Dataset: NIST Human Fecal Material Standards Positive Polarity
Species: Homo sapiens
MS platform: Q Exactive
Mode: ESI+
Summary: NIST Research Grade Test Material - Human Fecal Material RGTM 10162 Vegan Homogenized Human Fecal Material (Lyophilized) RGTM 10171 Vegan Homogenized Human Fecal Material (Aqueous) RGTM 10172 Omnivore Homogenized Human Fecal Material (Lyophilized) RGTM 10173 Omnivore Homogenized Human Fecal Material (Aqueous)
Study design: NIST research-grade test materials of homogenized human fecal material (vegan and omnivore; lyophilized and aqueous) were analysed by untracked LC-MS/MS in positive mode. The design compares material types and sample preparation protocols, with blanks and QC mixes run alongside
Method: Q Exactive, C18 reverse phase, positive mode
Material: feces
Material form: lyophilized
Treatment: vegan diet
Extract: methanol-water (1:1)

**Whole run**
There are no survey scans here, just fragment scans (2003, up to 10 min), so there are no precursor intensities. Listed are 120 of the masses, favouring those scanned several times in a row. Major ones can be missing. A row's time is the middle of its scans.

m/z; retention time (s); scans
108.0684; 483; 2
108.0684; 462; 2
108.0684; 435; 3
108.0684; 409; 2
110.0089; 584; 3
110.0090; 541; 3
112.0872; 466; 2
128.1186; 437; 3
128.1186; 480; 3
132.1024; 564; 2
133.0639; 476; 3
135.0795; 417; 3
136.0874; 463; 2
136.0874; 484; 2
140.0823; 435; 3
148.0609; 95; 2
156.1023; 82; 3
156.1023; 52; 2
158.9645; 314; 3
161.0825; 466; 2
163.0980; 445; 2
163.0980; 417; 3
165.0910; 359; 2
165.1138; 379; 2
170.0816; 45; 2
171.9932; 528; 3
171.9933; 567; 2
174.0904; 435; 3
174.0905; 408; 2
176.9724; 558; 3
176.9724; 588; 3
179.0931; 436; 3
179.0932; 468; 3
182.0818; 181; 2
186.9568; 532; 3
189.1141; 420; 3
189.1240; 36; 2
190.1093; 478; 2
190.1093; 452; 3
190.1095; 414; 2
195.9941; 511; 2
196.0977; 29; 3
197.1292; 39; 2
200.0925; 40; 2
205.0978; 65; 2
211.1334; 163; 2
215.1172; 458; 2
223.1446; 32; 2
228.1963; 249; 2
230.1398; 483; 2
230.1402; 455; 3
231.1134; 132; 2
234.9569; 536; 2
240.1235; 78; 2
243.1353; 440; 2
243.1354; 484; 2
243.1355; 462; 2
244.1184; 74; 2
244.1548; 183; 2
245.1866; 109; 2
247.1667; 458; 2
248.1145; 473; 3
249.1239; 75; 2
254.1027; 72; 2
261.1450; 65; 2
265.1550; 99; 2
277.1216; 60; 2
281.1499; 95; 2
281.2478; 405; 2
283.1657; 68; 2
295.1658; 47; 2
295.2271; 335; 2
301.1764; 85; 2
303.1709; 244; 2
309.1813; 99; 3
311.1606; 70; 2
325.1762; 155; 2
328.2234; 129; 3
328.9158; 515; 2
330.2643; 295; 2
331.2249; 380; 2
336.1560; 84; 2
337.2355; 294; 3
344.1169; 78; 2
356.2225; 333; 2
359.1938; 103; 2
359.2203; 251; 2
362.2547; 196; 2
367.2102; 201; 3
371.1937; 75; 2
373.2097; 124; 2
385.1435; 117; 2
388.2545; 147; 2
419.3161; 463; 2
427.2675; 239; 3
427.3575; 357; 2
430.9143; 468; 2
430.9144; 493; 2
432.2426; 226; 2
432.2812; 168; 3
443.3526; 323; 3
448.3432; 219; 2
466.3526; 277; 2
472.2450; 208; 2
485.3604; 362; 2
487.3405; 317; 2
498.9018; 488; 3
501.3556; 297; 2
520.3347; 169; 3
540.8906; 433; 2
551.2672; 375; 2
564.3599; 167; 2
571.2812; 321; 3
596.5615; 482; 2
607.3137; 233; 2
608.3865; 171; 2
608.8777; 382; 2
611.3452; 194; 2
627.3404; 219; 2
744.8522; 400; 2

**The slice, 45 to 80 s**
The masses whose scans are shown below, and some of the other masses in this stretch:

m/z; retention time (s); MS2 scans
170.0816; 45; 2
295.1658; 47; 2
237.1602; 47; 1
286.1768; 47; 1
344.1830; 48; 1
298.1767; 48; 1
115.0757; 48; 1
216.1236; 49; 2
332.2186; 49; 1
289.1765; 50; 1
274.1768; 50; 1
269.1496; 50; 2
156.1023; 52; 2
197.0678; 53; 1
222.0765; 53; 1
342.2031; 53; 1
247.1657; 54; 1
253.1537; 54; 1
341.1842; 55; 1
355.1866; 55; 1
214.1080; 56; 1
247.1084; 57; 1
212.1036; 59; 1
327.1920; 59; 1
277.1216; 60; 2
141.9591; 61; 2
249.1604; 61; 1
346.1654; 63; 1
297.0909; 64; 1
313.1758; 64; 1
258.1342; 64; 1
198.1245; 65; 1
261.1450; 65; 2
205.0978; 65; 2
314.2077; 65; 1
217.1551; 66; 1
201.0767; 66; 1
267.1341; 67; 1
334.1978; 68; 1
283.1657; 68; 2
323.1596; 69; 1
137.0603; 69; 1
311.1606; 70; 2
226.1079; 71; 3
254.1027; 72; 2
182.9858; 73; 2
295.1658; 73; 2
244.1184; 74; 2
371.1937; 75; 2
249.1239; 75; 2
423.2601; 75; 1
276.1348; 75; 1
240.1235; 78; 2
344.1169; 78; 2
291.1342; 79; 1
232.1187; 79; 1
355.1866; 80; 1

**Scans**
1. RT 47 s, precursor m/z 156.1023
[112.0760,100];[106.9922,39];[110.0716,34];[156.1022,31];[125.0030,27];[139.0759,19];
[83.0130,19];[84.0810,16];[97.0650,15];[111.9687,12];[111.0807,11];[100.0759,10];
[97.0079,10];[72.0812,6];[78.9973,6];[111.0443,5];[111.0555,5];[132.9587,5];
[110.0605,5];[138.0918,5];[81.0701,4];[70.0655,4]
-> The ion is C8H14NO2+. Confidence 0.97.
Assigned peaks:
- 72.0812: C4H10N+ (C4H4O2 lost)
- 81.0701: C6H9+ (C2H5NO2 lost)
- 83.0130: C4H3O2+ (C4H11N lost)
- 84.0810: C5H10N+ (C3H4O2 lost)
- 97.0650: C6H9O+ (C2H5NO lost)
- 100.0759: C5H10NO+ (C3H4O lost)
- 110.0605: C6H8NO+ (C2H6O lost)
- 111.0443: C6H7O2+ (C2H7N lost)
- 111.0807: C7H11O+ (CH3NO lost)
- 112.0760: C6H10NO+ (C2H4O lost)
- 138.0918: C8H12NO+ (H2O lost)
- 139.0759: C8H11O2+ (NH3 lost)
- 156.1022: C8H14NO2+ precursor

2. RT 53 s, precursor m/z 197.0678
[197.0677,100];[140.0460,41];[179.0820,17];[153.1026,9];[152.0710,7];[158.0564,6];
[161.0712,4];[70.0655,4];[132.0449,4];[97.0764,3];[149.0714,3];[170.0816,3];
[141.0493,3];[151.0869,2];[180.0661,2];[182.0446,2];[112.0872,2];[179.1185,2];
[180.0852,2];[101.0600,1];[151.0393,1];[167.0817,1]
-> C7H9N4O3+; most likely C7H8N4O3 as [M+H]+. No structure assigned. Confidence 0.98.
Assigned peaks:
- 70.0655: C4H8N+ (C3HN3O3 lost)
- 97.0764: C5H9N2+ (C2N2O3 lost)
- 140.0460: C5H6N3O2+ (C2H3NO lost)
- 158.0564: C5H8N3O3+ (C2HN lost)
- 197.0677: C7H9N4O3+ precursor
Candidates for C7H8N4O3 [M+H]+, with the chance of each:
- 1,7-dimethyluric acid, Cn1c(=O)[nH]c2[nH]c(=O)n(C)c2c1=O 0.28
- 1,9-dimethyluric acid, Cn1c(=O)[nH]c2c([nH]c(=O)n2C)c1=O 0.04
- 1,3-dimethyluric acid, Cn1c(=O)c2[nH]c(=O)[nH]c2n(C)c1=O 0.04
- not listed 0.64

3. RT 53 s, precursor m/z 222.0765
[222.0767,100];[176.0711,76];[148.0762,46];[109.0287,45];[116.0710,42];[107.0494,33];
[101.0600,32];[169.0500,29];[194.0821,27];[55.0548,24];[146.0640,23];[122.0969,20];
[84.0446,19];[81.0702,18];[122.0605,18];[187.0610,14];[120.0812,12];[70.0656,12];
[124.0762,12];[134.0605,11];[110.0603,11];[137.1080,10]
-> The ion is C11H12NO4+. Confidence 1.00.
Assigned peaks:
- 55.0548: C4H7+ (C7H5NO4 lost)
- 70.0656: C4H8N+ (C7H4O4 lost)
- 81.0702: C6H9+ (C5H3NO4 lost)
- 84.0446: C4H6NO+ (C7H6O3 lost)
- 101.0600: C5H9O2+ (C6H3NO2 lost)
- 107.0494: C7H7O+ (C4H5NO3 lost)
- 109.0287: C6H5O2+ (C5H7NO2 lost)
- 110.0603: C6H8NO+ (C5H4O3 lost)
- 120.0812: C8H10N+ (C3H2O4 lost)
- 122.0605: C7H8NO+ (C4H4O3 lost)
- 122.0969: C8H12N+ (C3O4 lost)
- 124.0762: C7H10NO+ (C4H2O3 lost)
- 134.0605: C8H8NO+ (C3H4O3 lost)
- 148.0762: C9H10NO+ (C2H2O3 lost)
- 169.0500: C8H9O4+ (C3H3N lost)
- 176.0711: C10H10NO2+ (CH2O2 lost)
- 194.0821: C10H12NO3+ (CO lost)
- 222.0767: C11H12NO4+ precursor

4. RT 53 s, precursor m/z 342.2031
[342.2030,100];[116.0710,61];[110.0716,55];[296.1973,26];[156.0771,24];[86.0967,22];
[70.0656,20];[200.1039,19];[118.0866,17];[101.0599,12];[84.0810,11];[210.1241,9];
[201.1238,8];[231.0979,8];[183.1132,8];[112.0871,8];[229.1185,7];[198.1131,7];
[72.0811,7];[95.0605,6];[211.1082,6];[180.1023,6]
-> C16H28N3O5+; most likely C16H27N3O5 as [M+H]+. No structure assigned. Confidence 0.83.
Assigned peaks:
- 70.0656: C4H8N+
- 72.0811: C4H10N+
- 84.0810: C5H10N+
- 86.0967: C5H12N+
- 95.0605: C5H7N2+
- 101.0599: C5H9O2+
- 110.0716: C5H8N3+
- 112.0871: C5H10N3+
- 116.0710: C5H10NO2+
- 118.0866: C5H12NO2+
- 156.0771: C6H10N3O2+ (C10H18O3 lost)
- 180.1023: C10H14NO2+ (C6H14N2O3 lost)
- 183.1132: C9H15N2O2+ (C7H13NO3 lost)
- 198.1131: C10H16NO3+ (C6H12N2O2 lost)
- 200.1039: C8H14N3O3+ (C8H14O2 lost)
- 201.1238: C9H17N2O3+ (C7H11NO2 lost)
- 210.1241: C10H16N3O2+ (C6H12O3 lost)
- 211.1082: C10H15N2O3+ (C6H13NO2 lost)
- 229.1185: C10H17N2O4+ (C6H11NO lost)
- 231.0979: C9H15N2O5+ (C7H13N lost)
- 296.1973: C15H26N3O3+ (CH2O2 lost)
- 342.2030: C16H28N3O5+ precursor

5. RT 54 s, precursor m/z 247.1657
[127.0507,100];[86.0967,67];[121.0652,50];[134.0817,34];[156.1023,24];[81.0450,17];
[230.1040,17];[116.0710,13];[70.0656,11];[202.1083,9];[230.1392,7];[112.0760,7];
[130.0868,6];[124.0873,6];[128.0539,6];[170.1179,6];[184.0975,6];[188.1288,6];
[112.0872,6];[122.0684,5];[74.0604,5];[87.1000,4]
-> C11H23N2O4+; most likely C11H22N2O4 as [M+H]+. No structure assigned. Confidence 0.99. Likely class: Carboxylic acids and derivatives.
Assigned peaks:
- 70.0656: C4H8N+ (C7H15NO4 lost)
- 74.0604: C3H8NO+ (C8H15NO3 lost)
- 81.0450: C4H5N2+
- 86.0967: C5H12N+ (C6H11NO4 lost)
- 112.0760: C6H10NO+ (C5H13NO3 lost)
- 116.0710: C5H10NO2+ (C6H13NO2 lost)
- 121.0652: C8H9O+
- 127.0507: C5H7N2O2+
- 130.0868: C6H12NO2+ (C5H11NO2 lost)
- 134.0817: C5H12NO3+ (C6H11NO lost)
- 156.1023: C8H14NO2+ (C3H9NO2 lost)
- 170.1179: C9H16NO2+ (C2H7NO2 lost)
- 184.0975: C9H14NO3+
- 188.1288: C9H18NO3+ (C2H5NO lost)
- 202.1083: C9H16NO4+ (C2H7N lost)
- 230.1392: C11H20NO4+ (NH3 lost)

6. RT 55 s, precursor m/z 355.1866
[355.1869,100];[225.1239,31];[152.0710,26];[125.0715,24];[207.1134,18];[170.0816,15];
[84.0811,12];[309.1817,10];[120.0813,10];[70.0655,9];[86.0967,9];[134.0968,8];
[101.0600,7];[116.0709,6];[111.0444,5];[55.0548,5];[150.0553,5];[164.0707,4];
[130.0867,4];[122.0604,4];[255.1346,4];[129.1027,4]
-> Formula only (level 4): C17H26N2O6, [M+H]+.
Assigned peaks:
- 55.0548: C4H7+
- 70.0655: C4H8N+
- 84.0811: C5H10N+
- 86.0967: C5H12N+
- 101.0600: C5H9O2+
- 111.0444: C6H7O2+
- 116.0709: C5H10NO2+
- 120.0813: C8H10N+
- 122.0604: C7H8NO+
- 125.0715: C6H9N2O+
- 129.1027: C6H13N2O+
- 130.0867: C6H12NO2+
- 134.0968: C9H12N+
- 150.0553: C8H8NO2+
- 152.0710: C8H10NO2+
- 164.0707: C9H10NO2+ (C8H17NO4 lost)
- 170.0816: C8H12NO3+ (C9H15NO3 lost)
- 207.1134: C11H15N2O2+ (C6H12O4 lost)
- 225.1239: C11H17N2O3+ (C6H10O3 lost)
- 255.1346: C12H19N2O4+ (C5H8O2 lost)
- 309.1817: C16H25N2O4+ (CH2O2 lost)
- 355.1869: C17H27N2O6+ precursor

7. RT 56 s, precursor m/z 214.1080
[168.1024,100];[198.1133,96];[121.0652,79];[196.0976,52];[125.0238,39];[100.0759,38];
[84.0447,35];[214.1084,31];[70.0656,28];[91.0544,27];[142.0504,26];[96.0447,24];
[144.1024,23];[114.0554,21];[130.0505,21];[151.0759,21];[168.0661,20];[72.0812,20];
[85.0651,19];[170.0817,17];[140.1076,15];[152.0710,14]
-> C10H16NO4+; most likely C10H15NO4 as [M+H]+. No structure assigned. Confidence 0.83.
Assigned peaks:
- 70.0656: C4H8N+ (C6H8O4 lost)
- 72.0812: C4H10N+ (C6H6O4 lost)
- 84.0447: C4H6NO+ (C6H10O3 lost)
- 85.0651: C5H9O+ (C5H7NO3 lost)
- 91.0544: C7H7+ (C3H9NO4 lost)
- 96.0447: C5H6NO+ (C5H10O3 lost)
- 100.0759: C5H10NO+ (C5H6O3 lost)
- 114.0554: C5H8NO2+ (C5H8O2 lost)
- 121.0652: C8H9O+ (C2H7NO3 lost)
- 125.0238: C6H5O3+ (C4H11NO lost)
- 130.0505: C5H8NO3+ (C5H8O lost)
- 140.1076: C8H14NO+ (C2H2O3 lost)
- 142.0504: C6H8NO3+ (C4H8O lost)
- 144.1024: C7H14NO2+ (C3H2O2 lost)
- 151.0759: C9H11O2+ (CH5NO2 lost)
- 152.0710: C8H10NO2+ (C2H6O2 lost)
- 168.0661: C8H10NO3+ (C2H6O lost)
- 168.1024: C9H14NO2+ (CH2O2 lost)
- 170.0817: C8H12NO3+ (C2H4O lost)
- 196.0976: C10H14NO3+ (H2O lost)
- 214.1084: C10H16NO4+ precursor

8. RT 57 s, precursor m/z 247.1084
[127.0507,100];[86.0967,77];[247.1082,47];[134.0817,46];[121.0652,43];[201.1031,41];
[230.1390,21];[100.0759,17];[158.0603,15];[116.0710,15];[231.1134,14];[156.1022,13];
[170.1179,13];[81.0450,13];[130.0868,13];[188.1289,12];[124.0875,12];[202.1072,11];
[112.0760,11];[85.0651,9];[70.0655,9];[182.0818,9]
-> C13H15N2O3+; most likely C13H14N2O3 as [M+H]+. No structure assigned. Confidence 0.82.
Assigned peaks:
- 70.0655: C4H8N+ (C9H7NO3 lost)
- 81.0450: C4H5N2+ (C9H10O3 lost)
- 85.0651: C5H9O+ (C8H6N2O2 lost)
- 100.0759: C5H10NO+ (C8H5NO2 lost)
- 112.0760: C6H10NO+ (C7H5NO2 lost)
- 116.0710: C5H10NO2+ (C8H5NO lost)
- 121.0652: C8H9O+ (C5H6N2O2 lost)
- 127.0507: C5H7N2O2+ (C8H8O lost)
- 158.0603: C10H8NO+ (C3H7NO2 lost)
- 182.0818: C9H12NO3+ (C4H3N lost)
- 201.1031: C12H13N2O+ (CH2O2 lost)
- 247.1082: C13H15N2O3+ precursor

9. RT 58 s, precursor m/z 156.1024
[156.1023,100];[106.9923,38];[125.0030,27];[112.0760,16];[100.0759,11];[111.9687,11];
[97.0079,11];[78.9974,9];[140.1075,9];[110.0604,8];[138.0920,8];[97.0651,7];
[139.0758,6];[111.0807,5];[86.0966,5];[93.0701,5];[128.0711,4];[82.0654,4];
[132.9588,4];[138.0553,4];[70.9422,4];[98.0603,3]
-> C8H14NO2+; most likely C8H13NO2 as [M+H]+. No structure assigned.

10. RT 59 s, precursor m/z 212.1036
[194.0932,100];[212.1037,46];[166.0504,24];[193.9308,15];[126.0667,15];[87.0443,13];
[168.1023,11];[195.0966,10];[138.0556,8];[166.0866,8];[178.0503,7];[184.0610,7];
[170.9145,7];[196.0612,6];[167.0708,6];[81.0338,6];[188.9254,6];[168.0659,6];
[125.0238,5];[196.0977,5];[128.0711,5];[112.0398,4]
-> C9H14N3O3+; most likely C9H13N3O3 as [M+H]+. No structure assigned. Confidence 0.83.
Assigned peaks:
- 81.0338: C5H5O+ (C4H9N3O2 lost)
- 87.0443: C4H7O2+ (C5H7N3O lost)
- 112.0398: C5H6NO2+ (C4H8N2O lost)
- 125.0238: C6H5O3+ (C3H9N3 lost)
- 126.0667: C5H8N3O+ (C4H6O2 lost)
- 138.0556: C7H8NO2+ (C2H6N2O lost)
- 166.0504: C8H8NO3+ (CH6N2 lost)
- 168.0659: C8H10NO3+ (CH4N2 lost)
- 194.0932: C9H12N3O2+ (H2O lost)
- 212.1037: C9H14N3O3+ precursor

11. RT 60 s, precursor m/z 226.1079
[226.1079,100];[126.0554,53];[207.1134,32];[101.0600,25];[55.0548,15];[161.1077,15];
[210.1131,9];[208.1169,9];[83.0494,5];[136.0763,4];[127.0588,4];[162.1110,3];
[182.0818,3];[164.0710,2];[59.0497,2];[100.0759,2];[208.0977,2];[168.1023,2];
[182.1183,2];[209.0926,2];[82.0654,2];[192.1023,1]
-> C11H16NO4+; most likely C11H15NO4 as [M+H]+. No structure assigned. Confidence 0.80.
Assigned peaks:
- 55.0548: C4H7+ (C7H9NO4 lost)
- 59.0497: C3H7O+ (C8H9NO3 lost)
- 83.0494: C5H7O+ (C6H9NO3 lost)
- 100.0759: C5H10NO+ (C6H6O3 lost)
- 101.0600: C5H9O2+ (C6H7NO2 lost)
- 126.0554: C6H8NO2+ (C5H8O2 lost)
- 136.0763: C8H10NO+ (C3H6O3 lost)
- 164.0710: C9H10NO2+ (C2H6O2 lost)
- 182.0818: C9H12NO3+ (C2H4O lost)
- 226.1079: C11H16NO4+ precursor
Candidates for C11H15NO4 [M+H]+, with the chance of each:
- 5-(3-hydroxy-2-methyl-4-oxo-1-pyridinyl)pentanoic acid, Cc1c(O)c(=O)ccn1CCCCC(=O)O 0.17
- not listed 0.83

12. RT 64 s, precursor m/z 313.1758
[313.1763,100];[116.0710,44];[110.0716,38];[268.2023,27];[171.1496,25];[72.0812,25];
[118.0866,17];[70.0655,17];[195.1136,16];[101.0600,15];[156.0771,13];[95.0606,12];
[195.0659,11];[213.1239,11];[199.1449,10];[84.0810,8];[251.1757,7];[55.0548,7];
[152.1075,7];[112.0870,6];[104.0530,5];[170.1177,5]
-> Tentative composition C15H25N2O5+. A better scan would help confirm this. Confidence 0.72.
Assigned peaks:
- 55.0548: C4H7+
- 70.0655: C4H8N+
- 72.0812: C4H10N+
- 84.0810: C5H10N+
- 95.0606: C5H7N2+
- 101.0600: C5H9O2+
- 116.0710: C5H10NO2+ (C10H15NO3 lost)
- 118.0866: C5H12NO2+ (C10H13NO3 lost)
- 152.1075: C9H14NO+ (C6H11NO4 lost)
- 170.1177: C9H16NO2+ (C6H9NO3 lost)
- 171.1496: C9H19N2O+ (C6H6O4 lost)
- 195.0659: C10H11O4+ (C5H14N2O lost)
- 195.1136: C10H15N2O2+ (C5H10O3 lost)
- 199.1449: C10H19N2O2+ (C5H6O3 lost)
- 213.1239: C10H17N2O3+ (C5H8O2 lost)
- 251.1757: C14H23N2O2+ (CH2O3 lost)
- 313.1763: C15H25N2O5+ precursor

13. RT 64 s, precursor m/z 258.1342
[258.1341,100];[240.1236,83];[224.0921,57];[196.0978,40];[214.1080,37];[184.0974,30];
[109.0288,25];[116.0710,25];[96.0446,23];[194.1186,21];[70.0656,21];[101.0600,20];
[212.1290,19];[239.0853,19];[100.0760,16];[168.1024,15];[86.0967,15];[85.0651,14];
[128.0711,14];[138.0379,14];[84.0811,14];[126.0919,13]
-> C12H20NO5+; most likely C12H19NO5 as [M+H]+. No structure assigned. Confidence 0.95.
Assigned peaks:
- 70.0656: C4H8N+ (C8H12O5 lost)
- 84.0811: C5H10N+ (C7H10O5 lost)
- 85.0651: C5H9O+ (C7H11NO4 lost)
- 86.0967: C5H12N+ (C7H8O5 lost)
- 96.0446: C5H6NO+ (C7H14O4 lost)
- 100.0760: C5H10NO+ (C7H10O4 lost)
- 101.0600: C5H9O2+ (C7H11NO3 lost)
- 109.0288: C6H5O2+ (C6H15NO3 lost)
- 116.0710: C5H10NO2+ (C7H10O3 lost)
- 126.0919: C7H12NO+ (C5H8O4 lost)
- 128.0711: C6H10NO2+ (C6H10O3 lost)
- 168.1024: C9H14NO2+ (C3H6O3 lost)
- 184.0974: C9H14NO3+ (C3H6O2 lost)
- 194.1186: C11H16NO2+ (CH2O2 + H2O lost)
- 196.0978: C10H14NO3+ (C2H6O2 lost)
- 212.1290: C11H18NO3+ (CH2O2 lost)
- 214.1080: C10H16NO4+ (C2H4O lost)
- 224.0921: C11H14NO4+
- 240.1236: C12H18NO4+ (H2O lost)
- 258.1341: C12H20NO5+ precursor

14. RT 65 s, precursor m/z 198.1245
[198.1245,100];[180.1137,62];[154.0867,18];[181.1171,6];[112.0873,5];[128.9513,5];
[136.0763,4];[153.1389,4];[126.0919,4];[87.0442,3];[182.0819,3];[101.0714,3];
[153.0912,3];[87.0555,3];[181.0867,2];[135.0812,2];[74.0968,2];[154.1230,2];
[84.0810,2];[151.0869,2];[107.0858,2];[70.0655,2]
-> Tentative composition C9H16N3O2+. Confidence 0.55.
Assigned peaks:
- 87.0442: C4H7O2+ (C5H9N3 lost)
- 87.0555: C3H7N2O+ (C6H9NO lost)
- 101.0714: C4H9N2O+ (C5H7NO lost)
- 112.0873: C5H10N3+ (C4H6O2 lost)
- 126.0919: C7H12NO+ (C2H4N2O lost)
- 136.0763: C8H10NO+ (CH6N2O lost)
- 154.0867: C8H12NO2+ (CH4N2 lost)
- 180.1137: C9H14N3O+ (H2O lost)
- 198.1245: C9H16N3O2+ precursor
Candidates for C9H15N3O2 [M+H]+, with the chance of each:
- O=C(O)CCCNCCc1cnc[nH]1 (in silico) 0.13
- not listed 0.87

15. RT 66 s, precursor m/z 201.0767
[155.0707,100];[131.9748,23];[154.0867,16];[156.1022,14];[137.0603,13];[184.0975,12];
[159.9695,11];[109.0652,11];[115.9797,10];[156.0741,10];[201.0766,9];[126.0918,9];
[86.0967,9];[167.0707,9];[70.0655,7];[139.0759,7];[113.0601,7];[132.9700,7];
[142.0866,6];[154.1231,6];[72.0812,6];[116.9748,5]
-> C9H13O5+; most likely C9H12O5 as [M+H]+. No structure assigned. Confidence 0.75.
Assigned peaks:
- 109.0652: C7H9O+ (C2H4O4 lost)
- 113.0601: C6H9O2+ (C3H4O3 lost)
- 137.0603: C8H9O2+ (CH2O2 + H2O lost)
- 139.0759: C8H11O2+ (CH2O3 lost)
- 155.0707: C8H11O3+ (CH2O2 lost)
- 201.0766: C9H13O5+ precursor

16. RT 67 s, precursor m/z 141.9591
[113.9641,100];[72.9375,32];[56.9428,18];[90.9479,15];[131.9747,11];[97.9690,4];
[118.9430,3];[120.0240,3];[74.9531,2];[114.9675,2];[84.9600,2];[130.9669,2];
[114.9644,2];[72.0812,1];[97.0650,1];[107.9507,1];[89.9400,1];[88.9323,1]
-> Likely inorganic or metal-containing ion. Confidence 0.80.

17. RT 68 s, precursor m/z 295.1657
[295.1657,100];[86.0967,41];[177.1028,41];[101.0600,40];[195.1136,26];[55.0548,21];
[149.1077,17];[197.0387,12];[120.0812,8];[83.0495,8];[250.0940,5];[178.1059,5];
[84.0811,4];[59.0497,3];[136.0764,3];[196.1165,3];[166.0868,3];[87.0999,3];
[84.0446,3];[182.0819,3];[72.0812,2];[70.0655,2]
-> C15H23N2O4+; most likely C15H22N2O4 as [M+H]+. No structure assigned. Confidence 0.91. Likely class: Carboxylic acids and derivatives. A better scan would help confirm this.
Assigned peaks:
- 55.0548: C4H7+
- 59.0497: C3H7O+
- 70.0655: C4H8N+
- 72.0812: C4H10N+
- 83.0495: C5H7O+
- 84.0446: C4H6NO+
- 84.0811: C5H10N+
- 86.0967: C5H12N+
- 101.0600: C5H9O2+ (C10H14N2O2 lost)
- 120.0812: C8H10N+ (C7H13NO4 lost)
- 136.0764: C8H10NO+ (C7H13NO3 lost)
- 149.1077: C9H13N2+ (C6H10O4 lost)
- 166.0868: C9H12NO2+ (C6H11NO2 lost)
- 177.1028: C10H13N2O+ (C5H10O3 lost)
- 182.0819: C9H12NO3+ (C6H11NO lost)
- 195.1136: C10H15N2O2+ (C5H8O2 lost)
- 295.1657: C15H23N2O4+ precursor
Candidates for C15H22N2O4 [M+H]+, with the chance of each:
- H-Leu-Tyr-OH, CC(C)CC(N)C(=O)NC(Cc1ccc(O)cc1)C(=O)O 0.15
- Ile-Tyr, CCC(C)C(N)C(=O)NC(Cc1ccc(O)cc1)C(=O)O 0.09
- not listed 0.76

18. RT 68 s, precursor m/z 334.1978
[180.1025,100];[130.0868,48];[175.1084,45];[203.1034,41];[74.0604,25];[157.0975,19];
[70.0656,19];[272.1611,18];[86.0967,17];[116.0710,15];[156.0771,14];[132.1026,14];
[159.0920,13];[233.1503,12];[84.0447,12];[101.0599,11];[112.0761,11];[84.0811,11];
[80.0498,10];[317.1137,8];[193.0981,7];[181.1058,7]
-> C14H28N3O6+; most likely C14H27N3O6 as [M+H]+. No structure assigned. Confidence 0.98.
Assigned peaks:
- 70.0656: C4H8N+
- 74.0604: C3H8NO+
- 80.0498: C5H6N+
- 84.0447: C4H6NO+
- 84.0811: C5H10N+
- 86.0967: C5H12N+
- 101.0599: C5H9O2+
- 112.0761: C6H10NO+
- 116.0710: C5H10NO2+
- 130.0868: C6H12NO2+
- 132.1026: C6H14NO2+
- 156.0771: C6H10N3O2+ (C8H18O4 lost)
- 157.0975: C7H13N2O2+ (C7H15NO4 lost)
- 159.0920: C10H11N2+
- 175.1084: C7H15N2O3+ (C7H13NO3 lost)
- 180.1025: C10H14NO2+
- 203.1034: C8H15N2O4+ (C6H13NO2 lost)
- 233.1503: C10H21N2O4+ (C4H7NO2 lost)
- 272.1611: C12H22N3O4+ (C2H6O2 lost)

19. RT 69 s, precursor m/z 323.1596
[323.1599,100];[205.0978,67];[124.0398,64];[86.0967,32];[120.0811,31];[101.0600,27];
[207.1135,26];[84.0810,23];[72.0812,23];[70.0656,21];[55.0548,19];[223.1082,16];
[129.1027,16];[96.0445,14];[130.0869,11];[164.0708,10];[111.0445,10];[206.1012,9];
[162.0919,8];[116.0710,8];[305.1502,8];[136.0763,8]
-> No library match. Formula candidates: C16H23N2O5+ 0.87. The first would be C16H22N2O5 as [M+H]+. If C16H23N2O5+: fragments: 305.1502 C16H21N2O4+, 223.1082 C11H15N2O3+, 207.1135 C11H15N2O2+, 205.0978 C11H13N2O2+, 164.0708 C9H10NO2+, 162.0919 C10H12NO+, 136.0763 C8H10NO+, 130.0869 C6H12NO2+, 129.1027 C6H13N2O+, 124.0398 C6H6NO2+, 120.0811 C8H10N+, 116.0710 C5H10NO2+, 111.0445 C6H7O2+, 101.0600 C5H9O2+, 96.0445 C5H6NO+, 86.0967 C5H12N+, 84.0810 C5H10N+, 72.0812 C4H10N+, 70.0656 C4H8N+, 55.0548 C4H7+. Precursor loses H2O to 305.1502, C8H13NO5 to 120.0811.

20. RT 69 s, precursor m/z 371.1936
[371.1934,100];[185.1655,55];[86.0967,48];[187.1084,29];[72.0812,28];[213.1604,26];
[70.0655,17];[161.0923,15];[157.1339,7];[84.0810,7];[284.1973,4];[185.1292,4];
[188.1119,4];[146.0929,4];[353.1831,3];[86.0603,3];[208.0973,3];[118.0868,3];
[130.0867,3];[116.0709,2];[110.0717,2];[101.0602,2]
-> Tentative composition C16H27N4O6+. This ion alone may not settle the call. Confidence 0.65.
Assigned peaks:
- 70.0655: C4H8N+
- 72.0812: C4H10N+
- 84.0810: C5H10N+
- 86.0603: C4H8NO+
- 86.0967: C5H12N+
- 101.0602: C5H9O2+
- 110.0717: C5H8N3+
- 116.0709: C5H10NO2+
- 118.0868: C5H12NO2+
- 130.0867: C6H12NO2+
- 146.0929: C5H12N3O2+
- 157.1339: C8H17N2O+
- 161.0923: C6H13N2O3+
- 185.1292: C9H17N2O2+ (C7H10N2O4 lost)
- 185.1655: C10H21N2O+ (C6H6N2O5 lost)
- 187.1084: C8H15N2O3+ (C8H12N2O3 lost)
- 208.0973: C11H14NO3+ (C5H13N3O3 lost)
- 213.1604: C11H21N2O2+ (C5H6N2O4 lost)
- 284.1973: C14H26N3O3+ (C2HNO3 lost)
- 353.1831: C16H25N4O5+ (H2O lost)
- 371.1934: C16H27N4O6+ precursor

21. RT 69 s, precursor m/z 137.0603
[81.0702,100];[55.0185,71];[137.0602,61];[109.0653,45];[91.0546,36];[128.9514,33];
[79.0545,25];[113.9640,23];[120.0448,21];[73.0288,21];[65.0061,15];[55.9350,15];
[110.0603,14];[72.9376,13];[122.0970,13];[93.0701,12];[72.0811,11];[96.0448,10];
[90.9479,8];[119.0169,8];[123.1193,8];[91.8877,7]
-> The ion is C8H9O2+. Confidence 0.96.
Assigned peaks:
- 55.0185: C3H3O+ (C5H6O lost)
- 73.0288: C3H5O2+ (C5H4 lost)
- 79.0545: C6H7+ (C2H2O2 lost)
- 81.0702: C6H9+ (C2O2 lost)
- 91.0546: C7H7+ (CH2O2 lost)
- 93.0701: C7H9+ (CO2 lost)
- 109.0653: C7H9O+ (CO lost)
- 137.0602: C8H9O2+ precursor
Candidates, with the chance of each:
- hexahydrophthalic anhydride, O=C1OC(=O)C2CCCCC12 as [M+H-H2O]+ 0.22
- Phenylacetic acid, O=C(O)Cc1ccccc1 as [M+H]+ 0.04
- not listed 0.74

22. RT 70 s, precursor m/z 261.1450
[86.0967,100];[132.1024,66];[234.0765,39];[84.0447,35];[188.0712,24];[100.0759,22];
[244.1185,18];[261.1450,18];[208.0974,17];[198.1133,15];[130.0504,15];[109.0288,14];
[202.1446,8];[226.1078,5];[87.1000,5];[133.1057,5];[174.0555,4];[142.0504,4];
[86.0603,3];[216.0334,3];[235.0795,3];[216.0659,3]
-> [M+H]+ of C11H20N2O5; probably gamma-Glutamylleucine, CC(C)CC(NC(=O)CCC(N)C(=O)O)C(=O)O or a near isomer. Confidence 0.79. Likely class: Carboxylic acids and derivatives.
Assigned peaks:
- 84.0447: C4H6NO+ (C7H15NO4 lost)
- 86.0967: C5H12N+ (C6H9NO5 lost)
- 100.0759: C5H10NO+ (C6H11NO4 lost)
- 109.0288: C6H5O2+
- 130.0504: C5H8NO3+ (C6H13NO2 lost)
- 132.1024: C6H14NO2+ (C5H7NO3 lost)
- 142.0504: C6H8NO3+ (C5H13NO2 lost)
- 198.1133: C10H16NO3+ (CH5NO2 lost)
- 202.1446: C10H20NO3+ (CHNO2 lost)
- 208.0974: C11H14NO3+ (2 H2O + NH3 lost)
- 226.1078: C11H16NO4+ (H2O + NH3 lost)
- 244.1185: C11H18NO5+ (NH3 lost)
- 261.1450: C11H21N2O5+ precursor

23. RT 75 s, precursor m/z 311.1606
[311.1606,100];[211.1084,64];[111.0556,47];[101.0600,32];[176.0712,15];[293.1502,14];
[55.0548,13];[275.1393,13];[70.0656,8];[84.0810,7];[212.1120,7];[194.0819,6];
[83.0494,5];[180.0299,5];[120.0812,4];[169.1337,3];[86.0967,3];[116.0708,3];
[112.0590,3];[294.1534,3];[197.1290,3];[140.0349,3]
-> C15H23N2O5+; most likely C15H22N2O5 as [M+H]+. No structure assigned. A better scan would help confirm this. Confidence 0.75.
Assigned peaks:
- 55.0548: C4H7+
- 70.0656: C4H8N+
- 83.0494: C5H7O+
- 84.0810: C5H10N+
- 86.0967: C5H12N+
- 101.0600: C5H9O2+
- 111.0556: C5H7N2O+
- 116.0708: C5H10NO2+ (C10H13NO3 lost)
- 120.0812: C8H10N+ (C7H13NO5 lost)
- 140.0349: C6H6NO3+ (C9H17NO2 lost)
- 169.1337: C9H17N2O+ (C6H6O4 lost)
- 176.0712: C10H10NO2+ (C5H13NO3 lost)
- 180.0299: C8H6NO4+ (C7H17NO lost)
- 194.0819: C10H12NO3+ (C5H11NO2 lost)
- 197.1290: C10H17N2O2+ (C5H6O3 lost)
- 211.1084: C10H15N2O3+ (C5H8O2 lost)
- 275.1393: C15H19N2O3+ (2 H2O lost)
- 293.1502: C15H21N2O4+ (H2O lost)
- 311.1606: C15H23N2O5+ precursor

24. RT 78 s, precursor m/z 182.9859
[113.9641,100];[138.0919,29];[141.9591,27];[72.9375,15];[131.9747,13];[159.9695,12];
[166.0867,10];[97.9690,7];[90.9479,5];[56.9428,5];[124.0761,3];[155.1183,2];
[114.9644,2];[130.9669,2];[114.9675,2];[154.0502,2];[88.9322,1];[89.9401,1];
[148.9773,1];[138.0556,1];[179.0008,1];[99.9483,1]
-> Likely inorganic or metal-containing ion. Confidence 0.80.

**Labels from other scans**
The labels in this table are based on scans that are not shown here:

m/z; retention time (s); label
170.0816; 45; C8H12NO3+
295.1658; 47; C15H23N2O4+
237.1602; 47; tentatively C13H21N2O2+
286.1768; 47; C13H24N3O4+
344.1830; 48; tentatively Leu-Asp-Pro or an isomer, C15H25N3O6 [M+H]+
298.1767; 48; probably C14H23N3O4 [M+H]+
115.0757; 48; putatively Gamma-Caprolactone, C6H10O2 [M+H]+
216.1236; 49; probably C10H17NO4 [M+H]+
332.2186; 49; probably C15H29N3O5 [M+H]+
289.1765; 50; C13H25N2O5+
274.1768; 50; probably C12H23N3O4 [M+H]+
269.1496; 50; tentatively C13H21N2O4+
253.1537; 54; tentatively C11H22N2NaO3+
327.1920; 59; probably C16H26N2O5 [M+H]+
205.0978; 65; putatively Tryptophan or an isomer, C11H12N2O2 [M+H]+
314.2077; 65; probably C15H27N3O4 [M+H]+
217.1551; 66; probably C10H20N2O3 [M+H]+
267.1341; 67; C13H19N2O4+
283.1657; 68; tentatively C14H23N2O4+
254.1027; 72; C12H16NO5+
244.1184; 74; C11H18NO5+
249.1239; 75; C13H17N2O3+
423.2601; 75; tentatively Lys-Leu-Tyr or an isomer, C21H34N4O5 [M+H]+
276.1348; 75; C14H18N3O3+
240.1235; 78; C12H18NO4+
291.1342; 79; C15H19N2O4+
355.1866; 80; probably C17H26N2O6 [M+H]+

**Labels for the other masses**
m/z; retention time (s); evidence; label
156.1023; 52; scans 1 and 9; probably C8H13NO2 [M+H]+
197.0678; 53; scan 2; probably C7H8N4O3 [M+H]+
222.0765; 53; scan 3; C11H12NO4+
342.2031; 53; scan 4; probably C16H27N3O5 [M+H]+
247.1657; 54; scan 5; probably C11H22N2O4 [M+H]+
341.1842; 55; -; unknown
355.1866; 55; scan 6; probably C17H26N2O6 [M+H]+
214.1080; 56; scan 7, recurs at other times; probably C10H15NO4 [M+H]+ (perhaps background, or a peak's tail)
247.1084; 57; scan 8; probably C13H14N2O3 [M+H]+
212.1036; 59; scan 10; probably C9H13N3O3 [M+H]+
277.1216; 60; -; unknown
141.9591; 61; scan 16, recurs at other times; probably an inorganic or metal-containing ion (perhaps background, or a peak's tail)
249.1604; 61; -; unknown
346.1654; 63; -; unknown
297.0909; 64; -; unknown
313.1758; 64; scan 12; tentatively C15H25N2O5+
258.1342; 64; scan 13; probably C12H19NO5 [M+H]+
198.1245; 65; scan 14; tentatively C9H16N3O2+
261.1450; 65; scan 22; likely gamma-Glutamylleucine or an isomer, C11H20N2O5 [M+H]+
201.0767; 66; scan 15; probably C9H12O5 [M+H]+
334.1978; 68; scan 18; probably C14H27N3O6 [M+H]+
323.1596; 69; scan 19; unknown
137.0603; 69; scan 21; C8H9O2+
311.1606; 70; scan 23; probably C15H22N2O5 [M+H]+
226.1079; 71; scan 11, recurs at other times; probably C11H15NO4 [M+H]+ (perhaps background, or a peak's tail)
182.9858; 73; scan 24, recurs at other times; probably an inorganic or metal-containing ion (perhaps background, or a peak's tail)
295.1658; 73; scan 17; probably C15H22N2O4 [M+H]+
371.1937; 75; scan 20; tentatively C16H27N4O6+
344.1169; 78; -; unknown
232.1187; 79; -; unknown